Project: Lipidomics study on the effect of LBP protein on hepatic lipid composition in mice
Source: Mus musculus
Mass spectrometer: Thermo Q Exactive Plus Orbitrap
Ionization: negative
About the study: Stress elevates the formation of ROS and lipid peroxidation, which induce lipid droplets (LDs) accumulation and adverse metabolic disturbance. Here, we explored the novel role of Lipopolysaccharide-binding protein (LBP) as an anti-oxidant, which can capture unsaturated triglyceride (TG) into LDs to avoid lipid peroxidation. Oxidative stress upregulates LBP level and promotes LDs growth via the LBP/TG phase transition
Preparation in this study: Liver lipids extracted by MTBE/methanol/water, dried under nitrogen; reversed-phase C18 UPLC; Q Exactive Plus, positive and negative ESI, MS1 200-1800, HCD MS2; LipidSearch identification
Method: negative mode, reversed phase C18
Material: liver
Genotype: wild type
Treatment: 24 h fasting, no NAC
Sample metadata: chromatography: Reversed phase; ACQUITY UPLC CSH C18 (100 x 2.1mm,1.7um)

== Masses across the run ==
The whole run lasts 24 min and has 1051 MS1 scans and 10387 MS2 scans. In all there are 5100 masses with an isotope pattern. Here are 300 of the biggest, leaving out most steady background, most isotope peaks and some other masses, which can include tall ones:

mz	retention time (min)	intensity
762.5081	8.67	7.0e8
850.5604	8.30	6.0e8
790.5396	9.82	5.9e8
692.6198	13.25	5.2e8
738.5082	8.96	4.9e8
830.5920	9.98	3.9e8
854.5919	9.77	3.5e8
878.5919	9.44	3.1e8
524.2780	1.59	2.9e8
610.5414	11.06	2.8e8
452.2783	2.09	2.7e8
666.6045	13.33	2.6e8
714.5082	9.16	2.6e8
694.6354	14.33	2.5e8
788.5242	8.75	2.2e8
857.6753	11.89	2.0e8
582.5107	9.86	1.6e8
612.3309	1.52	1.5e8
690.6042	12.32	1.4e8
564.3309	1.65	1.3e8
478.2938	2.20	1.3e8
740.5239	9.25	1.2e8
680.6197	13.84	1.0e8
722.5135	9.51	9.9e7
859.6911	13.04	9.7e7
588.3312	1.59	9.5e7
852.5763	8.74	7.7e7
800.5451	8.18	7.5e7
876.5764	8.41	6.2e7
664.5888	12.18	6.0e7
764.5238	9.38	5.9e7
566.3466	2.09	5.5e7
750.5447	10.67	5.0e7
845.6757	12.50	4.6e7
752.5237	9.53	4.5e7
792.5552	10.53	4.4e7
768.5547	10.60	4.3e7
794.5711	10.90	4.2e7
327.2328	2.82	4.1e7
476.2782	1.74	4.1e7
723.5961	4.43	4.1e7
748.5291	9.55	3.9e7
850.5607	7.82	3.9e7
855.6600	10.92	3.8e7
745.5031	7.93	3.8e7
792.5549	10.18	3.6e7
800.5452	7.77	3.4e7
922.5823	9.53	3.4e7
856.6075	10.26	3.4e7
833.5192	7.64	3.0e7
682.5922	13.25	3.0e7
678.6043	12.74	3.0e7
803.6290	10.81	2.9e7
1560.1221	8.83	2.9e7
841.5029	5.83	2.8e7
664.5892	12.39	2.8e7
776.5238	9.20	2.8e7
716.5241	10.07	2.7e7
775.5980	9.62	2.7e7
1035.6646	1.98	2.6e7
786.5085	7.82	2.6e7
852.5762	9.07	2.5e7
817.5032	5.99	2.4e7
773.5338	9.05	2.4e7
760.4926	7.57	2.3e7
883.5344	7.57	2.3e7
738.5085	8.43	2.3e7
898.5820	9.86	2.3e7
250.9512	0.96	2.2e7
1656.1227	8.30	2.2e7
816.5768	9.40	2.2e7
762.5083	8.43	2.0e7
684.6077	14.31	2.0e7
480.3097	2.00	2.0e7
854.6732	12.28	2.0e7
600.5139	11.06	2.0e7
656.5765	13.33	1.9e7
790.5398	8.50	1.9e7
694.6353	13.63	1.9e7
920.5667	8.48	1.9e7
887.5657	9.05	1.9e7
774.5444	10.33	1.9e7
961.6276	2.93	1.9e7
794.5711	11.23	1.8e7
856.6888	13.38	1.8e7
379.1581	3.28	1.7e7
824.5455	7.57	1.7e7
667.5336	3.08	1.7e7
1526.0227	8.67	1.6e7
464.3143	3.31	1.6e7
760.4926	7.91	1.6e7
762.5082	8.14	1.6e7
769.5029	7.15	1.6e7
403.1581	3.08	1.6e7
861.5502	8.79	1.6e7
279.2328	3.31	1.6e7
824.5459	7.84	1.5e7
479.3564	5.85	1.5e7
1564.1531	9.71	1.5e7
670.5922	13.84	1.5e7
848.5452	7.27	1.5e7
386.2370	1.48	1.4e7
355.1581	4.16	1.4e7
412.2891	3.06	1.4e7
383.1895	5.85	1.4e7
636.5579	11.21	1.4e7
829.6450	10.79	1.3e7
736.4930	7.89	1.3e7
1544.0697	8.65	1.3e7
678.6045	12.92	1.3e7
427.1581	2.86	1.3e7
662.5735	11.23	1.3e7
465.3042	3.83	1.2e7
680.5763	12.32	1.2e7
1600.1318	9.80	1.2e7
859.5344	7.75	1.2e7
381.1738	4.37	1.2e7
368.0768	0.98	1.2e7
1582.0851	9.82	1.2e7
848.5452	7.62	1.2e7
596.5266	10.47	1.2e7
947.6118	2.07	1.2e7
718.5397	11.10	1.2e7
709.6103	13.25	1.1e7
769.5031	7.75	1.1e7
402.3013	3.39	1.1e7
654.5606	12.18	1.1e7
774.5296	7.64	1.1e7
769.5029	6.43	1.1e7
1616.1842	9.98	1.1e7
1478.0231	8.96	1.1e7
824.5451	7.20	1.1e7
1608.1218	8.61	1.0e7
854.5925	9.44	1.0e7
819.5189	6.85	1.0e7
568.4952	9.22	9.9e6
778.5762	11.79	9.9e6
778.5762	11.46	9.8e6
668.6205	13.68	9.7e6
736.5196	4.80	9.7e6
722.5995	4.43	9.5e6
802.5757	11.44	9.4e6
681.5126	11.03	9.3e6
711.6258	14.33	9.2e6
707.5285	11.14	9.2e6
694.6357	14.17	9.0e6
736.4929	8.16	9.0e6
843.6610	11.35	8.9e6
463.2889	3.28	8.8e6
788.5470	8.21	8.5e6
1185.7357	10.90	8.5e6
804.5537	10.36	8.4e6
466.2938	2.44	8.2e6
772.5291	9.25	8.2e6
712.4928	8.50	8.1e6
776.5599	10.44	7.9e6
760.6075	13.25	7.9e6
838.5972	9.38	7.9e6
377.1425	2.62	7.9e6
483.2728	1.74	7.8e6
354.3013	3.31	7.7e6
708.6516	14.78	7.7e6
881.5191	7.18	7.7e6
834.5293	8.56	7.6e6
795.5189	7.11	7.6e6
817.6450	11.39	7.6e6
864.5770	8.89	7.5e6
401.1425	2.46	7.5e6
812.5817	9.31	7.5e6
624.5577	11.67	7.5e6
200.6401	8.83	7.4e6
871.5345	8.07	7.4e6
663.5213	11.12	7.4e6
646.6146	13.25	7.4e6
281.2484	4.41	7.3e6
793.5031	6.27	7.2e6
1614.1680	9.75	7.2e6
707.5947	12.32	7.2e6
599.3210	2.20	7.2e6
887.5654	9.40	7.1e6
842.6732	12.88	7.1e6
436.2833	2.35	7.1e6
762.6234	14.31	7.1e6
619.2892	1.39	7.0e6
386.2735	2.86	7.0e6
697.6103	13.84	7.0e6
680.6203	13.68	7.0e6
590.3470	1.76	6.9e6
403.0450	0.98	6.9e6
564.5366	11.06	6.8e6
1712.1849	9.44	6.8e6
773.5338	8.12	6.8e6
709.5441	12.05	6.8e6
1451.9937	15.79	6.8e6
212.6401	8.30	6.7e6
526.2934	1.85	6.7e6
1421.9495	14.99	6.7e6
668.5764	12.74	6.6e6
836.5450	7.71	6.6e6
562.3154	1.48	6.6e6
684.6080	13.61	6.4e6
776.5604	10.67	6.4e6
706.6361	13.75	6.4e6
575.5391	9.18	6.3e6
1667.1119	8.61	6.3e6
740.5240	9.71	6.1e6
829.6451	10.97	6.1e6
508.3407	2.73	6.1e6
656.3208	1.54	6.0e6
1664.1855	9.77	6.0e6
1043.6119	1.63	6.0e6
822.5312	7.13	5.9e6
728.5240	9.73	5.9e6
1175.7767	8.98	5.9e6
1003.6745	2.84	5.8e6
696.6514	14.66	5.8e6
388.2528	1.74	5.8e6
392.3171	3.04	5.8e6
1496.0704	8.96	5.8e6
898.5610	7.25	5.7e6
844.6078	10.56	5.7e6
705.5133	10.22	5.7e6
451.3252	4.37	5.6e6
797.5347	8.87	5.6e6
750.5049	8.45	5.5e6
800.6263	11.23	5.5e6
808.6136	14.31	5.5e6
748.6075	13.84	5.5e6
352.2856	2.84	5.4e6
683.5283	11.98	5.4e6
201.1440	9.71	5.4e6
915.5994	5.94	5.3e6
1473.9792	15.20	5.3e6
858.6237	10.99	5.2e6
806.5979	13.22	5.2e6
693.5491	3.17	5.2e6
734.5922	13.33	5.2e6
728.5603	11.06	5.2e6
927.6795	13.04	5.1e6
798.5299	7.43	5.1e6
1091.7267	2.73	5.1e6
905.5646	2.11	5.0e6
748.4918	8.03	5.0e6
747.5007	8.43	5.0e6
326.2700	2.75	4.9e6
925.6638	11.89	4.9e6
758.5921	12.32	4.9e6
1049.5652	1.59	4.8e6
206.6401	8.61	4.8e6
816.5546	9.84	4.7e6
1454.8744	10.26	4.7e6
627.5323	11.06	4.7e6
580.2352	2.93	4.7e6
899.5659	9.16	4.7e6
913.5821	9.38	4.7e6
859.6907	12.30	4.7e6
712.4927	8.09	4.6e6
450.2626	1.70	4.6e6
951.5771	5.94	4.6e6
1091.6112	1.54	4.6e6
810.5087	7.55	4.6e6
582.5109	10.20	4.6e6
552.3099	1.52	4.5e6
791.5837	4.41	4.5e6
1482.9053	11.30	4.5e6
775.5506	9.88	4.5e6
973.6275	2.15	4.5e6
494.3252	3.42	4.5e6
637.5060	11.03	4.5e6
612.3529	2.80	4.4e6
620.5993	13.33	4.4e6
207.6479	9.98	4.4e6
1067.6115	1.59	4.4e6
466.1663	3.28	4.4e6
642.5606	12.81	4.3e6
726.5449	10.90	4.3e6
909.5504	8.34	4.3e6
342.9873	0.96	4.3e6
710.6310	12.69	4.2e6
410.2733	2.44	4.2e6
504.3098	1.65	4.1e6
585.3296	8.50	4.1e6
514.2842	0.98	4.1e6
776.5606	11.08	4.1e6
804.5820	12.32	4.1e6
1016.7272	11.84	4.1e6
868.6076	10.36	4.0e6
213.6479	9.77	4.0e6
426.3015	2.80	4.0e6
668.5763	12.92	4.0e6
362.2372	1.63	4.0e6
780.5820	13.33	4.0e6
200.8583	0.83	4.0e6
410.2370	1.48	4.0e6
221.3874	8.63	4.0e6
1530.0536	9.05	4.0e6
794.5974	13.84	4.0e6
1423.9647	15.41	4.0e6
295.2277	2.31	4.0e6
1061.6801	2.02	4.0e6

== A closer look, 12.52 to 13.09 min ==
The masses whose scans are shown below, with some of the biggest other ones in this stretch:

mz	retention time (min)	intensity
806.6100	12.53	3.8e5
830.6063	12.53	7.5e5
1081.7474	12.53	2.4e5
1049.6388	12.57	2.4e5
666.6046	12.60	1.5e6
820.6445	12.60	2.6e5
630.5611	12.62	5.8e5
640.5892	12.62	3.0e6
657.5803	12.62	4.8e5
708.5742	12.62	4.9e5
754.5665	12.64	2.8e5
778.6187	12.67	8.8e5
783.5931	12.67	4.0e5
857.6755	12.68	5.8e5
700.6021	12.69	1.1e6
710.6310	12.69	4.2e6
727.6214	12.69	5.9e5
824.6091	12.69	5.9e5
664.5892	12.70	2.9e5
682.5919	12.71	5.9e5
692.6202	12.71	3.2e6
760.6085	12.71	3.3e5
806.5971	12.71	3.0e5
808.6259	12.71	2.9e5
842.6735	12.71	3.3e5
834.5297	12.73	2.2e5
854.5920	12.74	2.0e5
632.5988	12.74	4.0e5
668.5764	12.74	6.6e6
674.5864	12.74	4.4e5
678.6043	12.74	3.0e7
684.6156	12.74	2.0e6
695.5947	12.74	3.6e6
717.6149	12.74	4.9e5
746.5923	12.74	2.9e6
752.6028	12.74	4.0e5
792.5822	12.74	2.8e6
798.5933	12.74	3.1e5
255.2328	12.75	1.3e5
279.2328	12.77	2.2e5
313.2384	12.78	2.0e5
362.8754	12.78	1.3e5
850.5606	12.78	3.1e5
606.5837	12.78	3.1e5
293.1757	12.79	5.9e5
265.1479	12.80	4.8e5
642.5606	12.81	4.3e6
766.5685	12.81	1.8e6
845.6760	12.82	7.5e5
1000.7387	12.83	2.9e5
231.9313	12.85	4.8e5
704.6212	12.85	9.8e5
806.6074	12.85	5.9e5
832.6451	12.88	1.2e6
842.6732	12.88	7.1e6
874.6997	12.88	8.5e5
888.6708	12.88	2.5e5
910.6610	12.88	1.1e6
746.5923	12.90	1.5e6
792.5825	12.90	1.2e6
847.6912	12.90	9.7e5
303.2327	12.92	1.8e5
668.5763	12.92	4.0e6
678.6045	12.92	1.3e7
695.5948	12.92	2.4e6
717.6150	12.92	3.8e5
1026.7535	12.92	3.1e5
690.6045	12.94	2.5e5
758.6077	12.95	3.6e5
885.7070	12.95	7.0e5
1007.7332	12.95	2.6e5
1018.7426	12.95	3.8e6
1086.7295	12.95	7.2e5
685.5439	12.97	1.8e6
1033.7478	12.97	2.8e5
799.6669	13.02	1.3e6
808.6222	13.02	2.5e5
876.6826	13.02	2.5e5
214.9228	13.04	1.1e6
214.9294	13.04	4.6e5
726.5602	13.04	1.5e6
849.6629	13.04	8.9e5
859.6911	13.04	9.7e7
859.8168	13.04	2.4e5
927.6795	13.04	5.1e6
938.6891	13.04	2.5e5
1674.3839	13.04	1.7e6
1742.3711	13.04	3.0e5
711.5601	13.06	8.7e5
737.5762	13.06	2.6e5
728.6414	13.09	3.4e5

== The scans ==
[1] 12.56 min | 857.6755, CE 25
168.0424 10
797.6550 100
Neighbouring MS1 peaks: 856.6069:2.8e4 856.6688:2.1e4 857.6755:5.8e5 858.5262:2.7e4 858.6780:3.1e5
[M+HCOO]- of SM 42:2;O2, C47H93N2O6P. (p = 1.00).
Peaks:
797.6550: C46H90N2O6P- (C2H4O2 lost)
168.0424: C4H11NO4P-

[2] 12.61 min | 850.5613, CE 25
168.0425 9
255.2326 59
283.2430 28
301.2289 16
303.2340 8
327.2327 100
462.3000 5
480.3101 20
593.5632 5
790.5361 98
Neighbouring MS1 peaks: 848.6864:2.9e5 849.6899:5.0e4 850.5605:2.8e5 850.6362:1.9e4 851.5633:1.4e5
The fragments point to phosphatidylcholine: PC 16:0_22:6, C46H80NO8P, [M+HCOO]-.
Peaks:
327.2327: C22H31O2-
283.2430: C21H31-
255.2326: C16H31O2-
168.0425: C4H11NO4P-

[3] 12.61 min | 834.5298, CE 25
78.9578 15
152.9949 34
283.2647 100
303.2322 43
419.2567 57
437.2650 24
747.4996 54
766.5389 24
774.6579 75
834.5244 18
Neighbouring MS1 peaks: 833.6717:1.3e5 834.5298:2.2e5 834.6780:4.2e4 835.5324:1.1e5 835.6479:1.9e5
Ion formula C46H77NO10P-; adduct and structure open. (p = 0.98). Class: Glycerophospholipids.
Peaks:
834.5244: C46H77NO10P- precursor
419.2567: C21H40O6P-
303.2322: C20H31O2-
283.2647: C18H35O2-
152.9949: C3H6O5P-

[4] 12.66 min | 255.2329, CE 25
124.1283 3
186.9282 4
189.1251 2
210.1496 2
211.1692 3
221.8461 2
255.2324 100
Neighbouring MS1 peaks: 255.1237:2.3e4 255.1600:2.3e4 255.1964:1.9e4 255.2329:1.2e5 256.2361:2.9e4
Ion formula probably C16H31O2-. May be an in-source fragment.

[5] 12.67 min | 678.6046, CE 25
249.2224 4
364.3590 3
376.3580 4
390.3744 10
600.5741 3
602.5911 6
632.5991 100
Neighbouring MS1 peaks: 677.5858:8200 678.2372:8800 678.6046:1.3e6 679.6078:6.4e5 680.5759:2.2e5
Ion formula C42H80NO5-; adduct and structure open. (p = 1.00). Class: Sphingolipids.
Peaks:
632.5991: C41H78NO3- (CH2O2 lost)
390.3744: C26H48NO-
376.3580: C25H46NO-

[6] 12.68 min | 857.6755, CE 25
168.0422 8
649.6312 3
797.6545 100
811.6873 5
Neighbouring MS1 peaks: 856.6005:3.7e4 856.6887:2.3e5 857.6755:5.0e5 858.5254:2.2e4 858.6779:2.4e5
Fragments are those of a sphingomyelin. Mass fits SM 42:2;O2, C47H93N2O6P, as [M+HCOO]-.
Peaks:
797.6545: C46H90N2O6P- (C2H4O2 lost)
168.0422: C4H11NO4P-

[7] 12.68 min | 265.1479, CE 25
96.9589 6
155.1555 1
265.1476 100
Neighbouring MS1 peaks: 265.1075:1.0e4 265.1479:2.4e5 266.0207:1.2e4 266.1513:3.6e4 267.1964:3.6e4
Ion formula C12H25O4S-; adduct and structure open. This scan alone may not settle the call.

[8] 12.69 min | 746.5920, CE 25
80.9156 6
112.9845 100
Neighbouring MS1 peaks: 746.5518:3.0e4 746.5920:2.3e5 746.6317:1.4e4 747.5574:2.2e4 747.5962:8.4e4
Appears at about the same time as scan 5, and the two masses fit one molecule, C41H79NO3, as [M+HCOO]- there and [M+HCOO+HCOONa]- here. That would make the ion C43H81NNaO7-.
Peaks:
112.9845: C2H2NaO4-

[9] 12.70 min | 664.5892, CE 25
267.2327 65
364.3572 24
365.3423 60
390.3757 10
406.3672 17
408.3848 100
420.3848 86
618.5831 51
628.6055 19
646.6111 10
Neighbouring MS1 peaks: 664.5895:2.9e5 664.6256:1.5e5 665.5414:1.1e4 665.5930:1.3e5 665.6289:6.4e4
Ion formula probably C41H78NO5-. (p = 0.69).
Peaks:
618.5831: C40H76NO3- (CH2O2 lost)
420.3848: C27H50NO2-
408.3848: C26H50NO2-
365.3423: C24H45O2-
364.3572: C24H46NO-
267.2327: C17H31O2-

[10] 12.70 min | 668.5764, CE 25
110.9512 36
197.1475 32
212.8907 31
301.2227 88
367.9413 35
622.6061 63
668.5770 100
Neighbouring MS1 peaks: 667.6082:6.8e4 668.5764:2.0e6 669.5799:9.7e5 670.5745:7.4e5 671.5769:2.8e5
Appears at about the same time as scan 5, and together they fit one molecule, C41H79NO3, as [M+HCOO]- there and [M+Cl]- here. Going by this scan only: Likely inorganic or metal-containing ion. (p = 0.65)

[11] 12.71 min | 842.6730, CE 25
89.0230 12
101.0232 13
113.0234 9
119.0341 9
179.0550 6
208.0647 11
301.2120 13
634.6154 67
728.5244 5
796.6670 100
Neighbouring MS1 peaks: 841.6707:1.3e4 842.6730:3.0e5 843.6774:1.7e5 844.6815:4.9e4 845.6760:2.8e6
Ion formula C48H92NO10-; adduct and structure open. (p = 0.99).
Peaks:
796.6670: C47H90NO8- (CH2O2 lost)
634.6154: C41H80NO3-
179.0550: C6H11O6-
119.0341: C4H7O4-
113.0234: C5H5O3-

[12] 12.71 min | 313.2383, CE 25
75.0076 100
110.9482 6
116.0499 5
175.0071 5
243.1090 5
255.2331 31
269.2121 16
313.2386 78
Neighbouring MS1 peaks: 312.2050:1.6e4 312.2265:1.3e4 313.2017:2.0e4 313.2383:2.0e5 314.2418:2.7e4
Ion C18H33O4-, likely [M-H]- of C18H34O4; structure open.

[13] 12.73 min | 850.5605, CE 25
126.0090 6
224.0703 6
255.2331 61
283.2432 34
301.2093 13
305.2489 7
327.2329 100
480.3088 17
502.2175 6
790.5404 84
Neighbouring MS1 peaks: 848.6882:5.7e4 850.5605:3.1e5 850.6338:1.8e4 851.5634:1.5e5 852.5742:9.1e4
PC 16:0_22:6, C46H80NO8P, [M+HCOO]-; phosphatidylcholine by its class-specific fragments.
Peaks:
790.5404: C45H77NO8P- (C2H4O2 lost)
480.3088: C23H47NO7P-
327.2329: C22H31O2-
305.2489: C20H33O2-
283.2432: C21H31-
255.2331: C16H31O2-

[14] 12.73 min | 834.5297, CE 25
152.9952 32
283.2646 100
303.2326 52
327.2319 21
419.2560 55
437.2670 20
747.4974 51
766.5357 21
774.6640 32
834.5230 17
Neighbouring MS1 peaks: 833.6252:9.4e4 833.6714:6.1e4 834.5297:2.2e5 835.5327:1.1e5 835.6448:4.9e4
Fragments are those of a phosphatidylserine. Mass fits PS 18:0_22:6, C46H78NO10P, as [M-H]-.
Peaks:
834.5230: C46H77NO10P- precursor
747.4974: C43H72O8P- (C3H5NO2 lost)
437.2670: C21H42O7P-
419.2560: C21H40O6P-
327.2319: C22H31O2-
303.2326: C20H31O2-
283.2646: C18H35O2-
152.9952: C3H6O5P-

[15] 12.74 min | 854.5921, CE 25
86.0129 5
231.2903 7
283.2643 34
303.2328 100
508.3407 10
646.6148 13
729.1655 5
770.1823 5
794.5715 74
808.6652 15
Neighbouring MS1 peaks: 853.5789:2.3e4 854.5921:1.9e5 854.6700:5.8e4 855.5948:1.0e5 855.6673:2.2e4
PC 18:0_20:4, C46H84NO8P, [M+HCOO]-; phosphatidylcholine by its class-specific fragments.
Peaks:
794.5715: C45H81NO8P- (C2H4O2 lost)
646.6148: C42H80NO3-
508.3407: C25H51NO7P-
303.2328: C20H31O2-
283.2643: C18H35O2-

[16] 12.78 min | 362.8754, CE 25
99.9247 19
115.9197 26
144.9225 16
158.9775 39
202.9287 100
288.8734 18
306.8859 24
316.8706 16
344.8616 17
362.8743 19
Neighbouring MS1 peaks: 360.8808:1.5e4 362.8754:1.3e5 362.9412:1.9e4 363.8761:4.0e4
Likely inorganic or metal-containing ion. (p = 0.80)

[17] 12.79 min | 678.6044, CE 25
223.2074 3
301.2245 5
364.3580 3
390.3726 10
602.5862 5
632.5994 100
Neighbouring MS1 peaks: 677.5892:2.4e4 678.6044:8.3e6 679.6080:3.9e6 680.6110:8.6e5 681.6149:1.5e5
Ion formula C42H80NO5-; adduct and structure open. (p = 1.00). Class: Sphingolipids.
Peaks:
632.5994: C41H78NO3- (CH2O2 lost)
602.5862: C40H76NO2- (C2H4O3 lost)

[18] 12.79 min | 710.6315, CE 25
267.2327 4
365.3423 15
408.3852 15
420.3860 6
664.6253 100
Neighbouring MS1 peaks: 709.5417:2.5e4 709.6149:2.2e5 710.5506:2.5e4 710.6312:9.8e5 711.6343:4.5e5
Ion formula C43H84NO6-; adduct and structure open. (p = 1.00). Class: Sphingolipids.
Peaks:
664.6253: C42H82NO4- (CH2O2 lost)
408.3852: C26H50NO2-
365.3423: C24H45O2-

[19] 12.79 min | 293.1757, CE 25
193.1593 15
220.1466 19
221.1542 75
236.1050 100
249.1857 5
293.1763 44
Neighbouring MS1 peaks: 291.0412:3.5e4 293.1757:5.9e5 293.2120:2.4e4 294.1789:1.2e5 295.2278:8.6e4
Ion formula C17H25O4-; adduct and structure open. (p = 1.00).
Peaks:
293.1763: C17H25O4- precursor
249.1857: C16H25O2- (CO2 lost)
236.1050: C13H16O4-•
221.1542: C14H21O2- (C3H4O2 lost)
220.1466: C14H20O2-•
193.1593: C13H21O- (C4H4O3 lost)

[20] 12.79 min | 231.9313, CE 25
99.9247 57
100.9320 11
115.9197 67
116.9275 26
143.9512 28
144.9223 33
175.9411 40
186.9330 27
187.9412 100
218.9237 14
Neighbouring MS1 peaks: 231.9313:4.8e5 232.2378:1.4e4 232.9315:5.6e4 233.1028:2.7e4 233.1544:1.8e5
Likely inorganic or metal-containing ion. (p = 0.80)

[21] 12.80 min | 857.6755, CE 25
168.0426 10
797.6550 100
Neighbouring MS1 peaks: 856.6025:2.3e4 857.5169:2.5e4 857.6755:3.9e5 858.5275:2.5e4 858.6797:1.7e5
Level 3: SM 42:2;O2 | C47H93N2O6P | [M+HCOO]-.
Peaks:
797.6550: C46H90N2O6P- (C2H4O2 lost)
168.0426: C4H11NO4P-

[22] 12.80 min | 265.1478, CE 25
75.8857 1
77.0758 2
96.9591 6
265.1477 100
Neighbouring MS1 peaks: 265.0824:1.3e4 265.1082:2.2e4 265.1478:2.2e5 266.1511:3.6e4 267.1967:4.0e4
Ion formula probably C12H25O4S-. (p = 0.51).
Peaks:
265.1477: C12H25O4S- precursor
96.9591: HO4S- (C12H24 lost)

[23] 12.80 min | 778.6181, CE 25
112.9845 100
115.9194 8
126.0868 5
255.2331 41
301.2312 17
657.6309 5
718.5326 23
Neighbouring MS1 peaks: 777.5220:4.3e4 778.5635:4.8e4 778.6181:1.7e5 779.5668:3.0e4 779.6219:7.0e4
Appears at about the same time as scan 18, and together they fit one molecule, C42H83NO4, as [M+HCOO]- there and [M+HCOO+HCOONa]- here. Without that clue: Ion formula C44H83F3NO6-; adduct and structure open. Another ion of the same compound would help confirm this. (p = 0.92).
Peaks:
255.2331: C16H31O2-
112.9845: C2F3O2-

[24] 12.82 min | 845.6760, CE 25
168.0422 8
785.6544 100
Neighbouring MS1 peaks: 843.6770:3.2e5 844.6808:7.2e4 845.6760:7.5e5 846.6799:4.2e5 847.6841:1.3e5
Ion C47H94N2O8P-, likely [M+HCOO]- of C46H93N2O6P; structure open. (p = 0.91). Class: Sphingolipids.
Peaks:
785.6544: C45H90N2O6P- (C2H4O2 lost)
168.0422: C4H11NO4P-

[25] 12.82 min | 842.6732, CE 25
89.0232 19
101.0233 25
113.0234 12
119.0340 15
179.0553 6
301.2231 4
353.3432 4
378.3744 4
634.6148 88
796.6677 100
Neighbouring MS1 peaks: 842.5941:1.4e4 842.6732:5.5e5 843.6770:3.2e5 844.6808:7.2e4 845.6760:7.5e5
Ion formula C48H92NO10-; adduct and structure open. (p = 0.99).
Peaks:
796.6677: C47H90NO8- (CH2O2 lost)
634.6148: C41H80NO3-
378.3744: C25H48NO-
179.0553: C6H11O6-
119.0340: C4H7O4-
113.0234: C5H5O3-

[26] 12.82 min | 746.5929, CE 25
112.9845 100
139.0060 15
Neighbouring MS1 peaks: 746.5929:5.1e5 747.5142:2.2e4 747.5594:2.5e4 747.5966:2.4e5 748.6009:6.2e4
Elutes with scan 5, and together they fit one molecule, C41H79NO3, as [M+HCOO]- there and [M+HCOO+HCOONa]- here. The ion is then C43H81NNaO7-.

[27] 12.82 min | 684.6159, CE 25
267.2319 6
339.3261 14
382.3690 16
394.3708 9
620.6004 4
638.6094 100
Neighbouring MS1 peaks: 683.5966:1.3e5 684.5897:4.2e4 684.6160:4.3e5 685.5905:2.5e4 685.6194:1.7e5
Ion formula C41H82NO6-; adduct and structure open. (p = 1.00). Class: Sphingolipids.
Peaks:
638.6094: C40H80NO4- (CH2O2 lost)
382.3690: C24H48NO2-
339.3261: C22H43O2-
267.2319: C17H31O2-

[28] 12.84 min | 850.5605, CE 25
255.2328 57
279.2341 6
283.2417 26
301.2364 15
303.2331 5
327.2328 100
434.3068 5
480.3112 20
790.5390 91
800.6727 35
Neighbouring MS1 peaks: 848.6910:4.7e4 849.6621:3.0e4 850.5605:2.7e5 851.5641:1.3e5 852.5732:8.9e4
Fragments are those of a phosphatidylcholine. Mass fits PC 16:0_22:6, C46H80NO8P, as [M+HCOO]-. Chain lengths come from the fragments; sn-positions and double-bond positions are open.
Peaks:
790.5390: C45H77NO8P- (C2H4O2 lost)
480.3112: C30H42NO4-
434.3068: C29H40NO2-
327.2328: C22H31O2-
303.2331: C20H31O2-
255.2328: C16H31O2-

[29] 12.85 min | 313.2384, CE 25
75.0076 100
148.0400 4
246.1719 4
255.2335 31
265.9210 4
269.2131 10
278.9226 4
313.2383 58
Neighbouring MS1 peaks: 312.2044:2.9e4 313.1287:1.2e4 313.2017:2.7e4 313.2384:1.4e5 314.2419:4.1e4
Ion C18H33O4-, likely [M-H]- of C18H34O4; structure open.

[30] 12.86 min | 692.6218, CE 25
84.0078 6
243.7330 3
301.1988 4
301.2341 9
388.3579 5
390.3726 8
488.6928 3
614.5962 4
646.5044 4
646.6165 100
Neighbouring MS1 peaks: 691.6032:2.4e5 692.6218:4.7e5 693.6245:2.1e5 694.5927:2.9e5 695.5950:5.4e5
Ion formula C43H82NO5-; adduct and structure open. This scan alone may not settle the call.

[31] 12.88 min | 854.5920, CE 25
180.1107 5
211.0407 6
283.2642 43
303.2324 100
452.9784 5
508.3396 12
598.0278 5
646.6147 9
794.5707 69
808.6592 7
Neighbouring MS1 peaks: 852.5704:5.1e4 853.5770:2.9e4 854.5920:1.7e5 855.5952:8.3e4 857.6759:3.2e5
phosphatidylcholine; PC 18:0_20:4; C46H84NO8P; [M+HCOO]-. Chain lengths come from the fragments; sn-positions and double-bond positions are open.
Peaks:
794.5707: C45H81NO8P- (C2H4O2 lost)
646.6147: C42H80NO3-
508.3396: C25H51NO7P-
303.2324: C20H31O2-
283.2642: C18H35O2-
211.0407: C13H7O3-

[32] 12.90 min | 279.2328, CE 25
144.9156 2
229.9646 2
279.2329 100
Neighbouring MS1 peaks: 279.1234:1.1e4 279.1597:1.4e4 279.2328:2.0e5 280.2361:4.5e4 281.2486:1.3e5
Ion formula C18H31O2-; adduct and structure open. May be an in-source fragment.

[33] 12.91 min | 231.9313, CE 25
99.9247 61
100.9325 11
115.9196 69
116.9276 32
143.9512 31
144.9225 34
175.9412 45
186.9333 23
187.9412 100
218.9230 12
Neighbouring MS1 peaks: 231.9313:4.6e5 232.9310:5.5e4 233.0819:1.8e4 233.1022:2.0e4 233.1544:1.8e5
Likely inorganic or metal-containing ion. (p = 0.80)

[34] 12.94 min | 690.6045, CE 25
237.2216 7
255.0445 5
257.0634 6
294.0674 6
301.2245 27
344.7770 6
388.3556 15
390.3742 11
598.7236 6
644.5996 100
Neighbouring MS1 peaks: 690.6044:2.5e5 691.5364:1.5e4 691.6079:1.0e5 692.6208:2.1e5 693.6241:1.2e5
Ion formula C43H80NO5-; adduct and structure open. (p = 1.00). Class: Sphingolipids.
Peaks:
644.5996: C42H78NO3- (CH2O2 lost)
390.3742: C26H48NO-
237.2216: C16H29O-

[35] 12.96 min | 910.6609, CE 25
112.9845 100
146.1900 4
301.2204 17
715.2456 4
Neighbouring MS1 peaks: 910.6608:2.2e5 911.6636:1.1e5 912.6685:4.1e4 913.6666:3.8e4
Elutes with scan 25, and the two masses fit one molecule, C47H91NO8, as [M+HCOO]- there and [M+HCOO+HCOONa]- here. The ion is then C49H93NNaO12-.
Peaks:
112.9845: C2H2NaO4-

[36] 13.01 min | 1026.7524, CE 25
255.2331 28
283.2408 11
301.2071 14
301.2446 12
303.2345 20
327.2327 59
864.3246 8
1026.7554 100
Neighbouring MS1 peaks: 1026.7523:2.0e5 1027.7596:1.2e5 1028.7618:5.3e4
Ion C61H105NO9P-, likely [M-H]- of C61H106NO9P; structure open. (p = 0.80). Class: Glycerophospholipids.
Peaks:
1026.7554: C61H105NO9P- precursor
327.2327: C22H31O2-
255.2331: C16H31O2-
Structure candidates for C61H106NO9P [M-H]-, most likely first:
CCC=CCC=CCC=CCC=CCC=CCC=CCCC(=O)OC(COC(=O)CCCCCCCCCCCCCCC)COP(=O)(O)OCCNC(=O)CCCCCCCCCC=CCCCCCC: 0.28
CCC=CCC=CCC=CCC=CCC=CCC=CCCC(=O)OCC(COP(=O)(O)OCCNC(=O)CCCCCCCCCC=CCCCCCC)OC(=O)CCCCCCCCCCCCCCC: 0.07
CCC=CCC=CCC=CCC=CCC=CCC=CCCC(=O)OCC(COP(=O)(O)OCCNC(=O)CCCCCCCCCCCCCCC)OC(=O)CCCCCCCC=CCCCCCCCC: 0.06
CCC=CCC=CCC=CCC=CCC=CCC=CCCC(=O)OCC(COP(=O)(O)OCCNC(=O)CCCCCCC)OC(=O)CCCCCCCCCCCCCCCC=CCCCCCCCC: 0.04
CCC=CCC=CCC=CCC=CCC=CCC=CCCC(=O)OCC(COP(=O)(O)OCCNC(=O)CCCCCCCCC)OC(=O)CCCCCCCCCCCCCC=CCCCCCCCC: 0.04
something else: 0.51

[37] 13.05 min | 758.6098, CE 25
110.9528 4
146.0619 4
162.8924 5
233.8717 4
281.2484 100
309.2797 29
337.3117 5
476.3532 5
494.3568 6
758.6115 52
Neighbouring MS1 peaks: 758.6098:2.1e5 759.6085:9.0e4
Ranked ion formulas (unconfirmed): C50H80NO4- 0.75. The first would be C50H81NO4 as [M-H]-. Under C50H80NO4-: fragment formulas: 476.3532 C32H46NO2-, 337.3117 C22H41O2-, 309.2797 C20H37O2-, 281.2484 C18H33O2-, 146.0619 C9H8NO-. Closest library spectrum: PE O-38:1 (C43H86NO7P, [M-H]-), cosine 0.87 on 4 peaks; too weak to name it.

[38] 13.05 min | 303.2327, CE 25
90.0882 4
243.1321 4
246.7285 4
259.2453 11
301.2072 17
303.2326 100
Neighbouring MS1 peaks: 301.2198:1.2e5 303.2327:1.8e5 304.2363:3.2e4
Ion formula probably C20H31O2-. This scan alone may not settle the call.

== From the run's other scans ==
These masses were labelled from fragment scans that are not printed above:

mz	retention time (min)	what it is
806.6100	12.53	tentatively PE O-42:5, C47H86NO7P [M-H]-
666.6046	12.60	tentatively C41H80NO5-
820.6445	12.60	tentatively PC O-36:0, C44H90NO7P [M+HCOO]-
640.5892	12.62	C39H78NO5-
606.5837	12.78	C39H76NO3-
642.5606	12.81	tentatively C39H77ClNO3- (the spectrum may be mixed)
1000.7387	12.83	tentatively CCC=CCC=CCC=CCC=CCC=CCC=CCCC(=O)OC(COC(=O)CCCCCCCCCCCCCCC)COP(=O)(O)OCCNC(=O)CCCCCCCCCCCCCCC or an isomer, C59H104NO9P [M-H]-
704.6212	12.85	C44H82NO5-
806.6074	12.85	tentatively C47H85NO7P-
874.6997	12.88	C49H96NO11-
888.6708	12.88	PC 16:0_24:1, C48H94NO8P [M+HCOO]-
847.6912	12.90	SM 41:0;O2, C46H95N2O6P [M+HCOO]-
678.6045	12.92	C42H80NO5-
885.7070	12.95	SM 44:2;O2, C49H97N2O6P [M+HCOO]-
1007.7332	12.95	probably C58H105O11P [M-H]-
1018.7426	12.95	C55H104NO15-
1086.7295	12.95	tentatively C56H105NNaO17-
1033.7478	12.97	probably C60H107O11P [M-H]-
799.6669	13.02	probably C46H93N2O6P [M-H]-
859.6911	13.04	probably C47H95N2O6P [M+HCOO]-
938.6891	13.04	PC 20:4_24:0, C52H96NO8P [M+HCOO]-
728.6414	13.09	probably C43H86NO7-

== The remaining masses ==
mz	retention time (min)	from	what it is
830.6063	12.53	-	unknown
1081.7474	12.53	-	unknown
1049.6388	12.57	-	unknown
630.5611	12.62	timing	probably [M+Cl]- of the molecule that gives 640.5892 (C38H77NO3)
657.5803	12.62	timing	probably [M+NO3]- of the molecule that gives 640.5892 (C38H77NO3)
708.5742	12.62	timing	probably [M+HCOO+HCOONa]- of the molecule that gives 640.5892 (C38H77NO3)
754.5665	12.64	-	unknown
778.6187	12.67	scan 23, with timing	probably C44H83F3NO6-, though it may just be [M+HCOO+HCOONa]- of the molecule that gives 710.6310 (C42H83NO4)
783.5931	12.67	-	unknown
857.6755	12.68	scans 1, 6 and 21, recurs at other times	SM 42:2;O2, C47H93N2O6P [M+HCOO]- (perhaps background, or a peak's tail)
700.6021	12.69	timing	probably [M+Cl]- of the molecule that gives 710.6310 (C42H83NO4)
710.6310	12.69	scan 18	C43H84NO6-, which with 700.6021 and 727.6214 fits [M+HCOO]- of C42H83NO4
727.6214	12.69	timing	probably [M+NO3]- of the molecule that gives 710.6310 (C42H83NO4)
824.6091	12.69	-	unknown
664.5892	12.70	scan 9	tentatively C41H78NO5-
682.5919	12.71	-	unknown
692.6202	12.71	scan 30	probably C43H82NO5-
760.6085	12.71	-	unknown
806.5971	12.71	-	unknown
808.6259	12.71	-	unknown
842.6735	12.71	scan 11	C48H92NO10-
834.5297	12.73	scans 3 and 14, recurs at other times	PS 18:0_22:6, C46H78NO10P [M-H]- (perhaps background, or a peak's tail)
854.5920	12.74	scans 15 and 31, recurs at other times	PC 18:0_20:4, C46H84NO8P [M+HCOO]- (perhaps background, or a peak's tail)
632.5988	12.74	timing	probably [M-H]- of the molecule that gives 678.6043 (C41H79NO3)
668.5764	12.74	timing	probably [M+Cl]- of the molecule that gives 678.6043 (C41H79NO3)
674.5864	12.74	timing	probably [M+Cl]- of the molecule that gives 684.6156 (C40H81NO4)
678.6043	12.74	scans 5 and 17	C42H80NO5-, which with 632.5988, 668.5764, 695.5947 and 746.5923 fits [M+HCOO]- of C41H79NO3
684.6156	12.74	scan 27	C41H82NO6-, which with 674.5864 and 752.6028 fits [M+HCOO]- of C40H81NO4
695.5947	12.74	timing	probably [M+NO3]- of the molecule that gives 678.6043 (C41H79NO3)
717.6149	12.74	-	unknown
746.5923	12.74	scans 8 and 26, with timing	probably [M+HCOO+HCOONa]- of the molecule that gives 678.6043 (C41H79NO3)
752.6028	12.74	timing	probably [M+HCOO+HCOONa]- of the molecule that gives 684.6156 (C40H81NO4)
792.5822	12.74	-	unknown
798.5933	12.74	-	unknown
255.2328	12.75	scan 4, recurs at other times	tentatively C16H31O2- (perhaps background, or a peak's tail)
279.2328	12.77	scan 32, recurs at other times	probably C18H31O2- (perhaps background, or a peak's tail)
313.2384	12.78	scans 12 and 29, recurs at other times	probably C18H34O4 [M-H]- (perhaps background, or a peak's tail)
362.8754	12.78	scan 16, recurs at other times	probably an inorganic or metal-containing ion (perhaps background, or a peak's tail)
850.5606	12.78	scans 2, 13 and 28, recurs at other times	PC 16:0_22:6, C46H80NO8P [M+HCOO]- (perhaps background, or a peak's tail)
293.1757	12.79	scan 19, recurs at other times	C17H25O4- (perhaps background, or a peak's tail)
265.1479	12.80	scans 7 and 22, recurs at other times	probably C12H25O4S- (perhaps background, or a peak's tail)
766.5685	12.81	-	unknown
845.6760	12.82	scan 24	probably C46H93N2O6P [M+HCOO]-
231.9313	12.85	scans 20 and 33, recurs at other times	probably an inorganic or metal-containing ion (perhaps background, or a peak's tail)
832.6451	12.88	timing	probably [M+Cl]- of the molecule that gives 842.6732 (C47H91NO8)
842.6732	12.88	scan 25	C48H92NO10-, which with 832.6451 and 910.6610 fits [M+HCOO]- of C47H91NO8
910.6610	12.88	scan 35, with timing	probably [M+HCOO+HCOONa]- of the molecule that gives 842.6732 (C47H91NO8)
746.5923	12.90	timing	probably [M+HCOO+HCOONa]- of the molecule that gives 678.6045 (C41H79NO3)
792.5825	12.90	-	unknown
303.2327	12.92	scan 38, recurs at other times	tentatively C20H31O2- (perhaps background, or a peak's tail)
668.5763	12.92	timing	probably [M+Cl]- of the molecule that gives 678.6045 (C41H79NO3)
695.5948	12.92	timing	probably [M+NO3]- of the molecule that gives 678.6045 (C41H79NO3)
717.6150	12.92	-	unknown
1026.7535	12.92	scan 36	probably C61H106NO9P [M-H]-
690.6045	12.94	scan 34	C43H80NO5-
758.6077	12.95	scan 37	unknown
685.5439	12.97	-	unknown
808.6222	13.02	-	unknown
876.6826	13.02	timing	probably [M+NO3]- of the molecule that gives 859.6911 (C47H95N2O6P)
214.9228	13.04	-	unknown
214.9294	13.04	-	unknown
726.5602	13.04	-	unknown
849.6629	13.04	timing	probably [M+Cl]- of the molecule that gives 859.6911 (C47H95N2O6P)
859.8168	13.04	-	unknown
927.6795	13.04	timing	probably [M+HCOO+HCOONa]- of the molecule that gives 859.6911 (C47H95N2O6P)
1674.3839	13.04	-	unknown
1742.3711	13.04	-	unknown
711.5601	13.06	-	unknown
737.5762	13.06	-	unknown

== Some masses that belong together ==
- At 12.62 min, 4 masses probably come from one molecule, C38H77NO3: 640.5892 [M+HCOO]-, 630.5611 [M+Cl]-, 657.5803 [M+NO3]- and 708.5742 [M+HCOO+HCOONa]-.
- At 12.69 min, 3 masses probably come from one molecule, C42H83NO4: 710.6310 [M+HCOO]-, 700.6021 [M+Cl]- and 727.6214 [M+NO3]-.
- At 12.74 min, 5 masses probably come from one molecule, C41H79NO3: 678.6043 [M+HCOO]-, 632.5988 [M-H]-, 668.5764 [M+Cl]-, 695.5947 [M+NO3]- and 746.5923 [M+HCOO+HCOONa]-.
- At 12.74 min, 3 masses probably come from one molecule, C40H81NO4: 684.6156 [M+HCOO]-, 674.5864 [M+Cl]- and 752.6028 [M+HCOO+HCOONa]-.
- At 12.88 min, 3 masses probably come from one molecule, C47H91NO8: 842.6732 [M+HCOO]-, 832.6451 [M+Cl]- and 910.6610 [M+HCOO+HCOONa]-.
- At 12.92 min, 4 masses probably come from one molecule, C41H79NO3: 678.6045 [M+HCOO]-, 668.5763 [M+Cl]-, 695.5948 [M+NO3]- and 746.5923 [M+HCOO+HCOONa]-.
- At 13.04 min, 4 masses probably come from one molecule, C47H95N2O6P: 859.6911 [M+HCOO]-, 849.6629 [M+Cl]-, 876.6826 [M+NO3]- and 927.6795 [M+HCOO+HCOONa]-.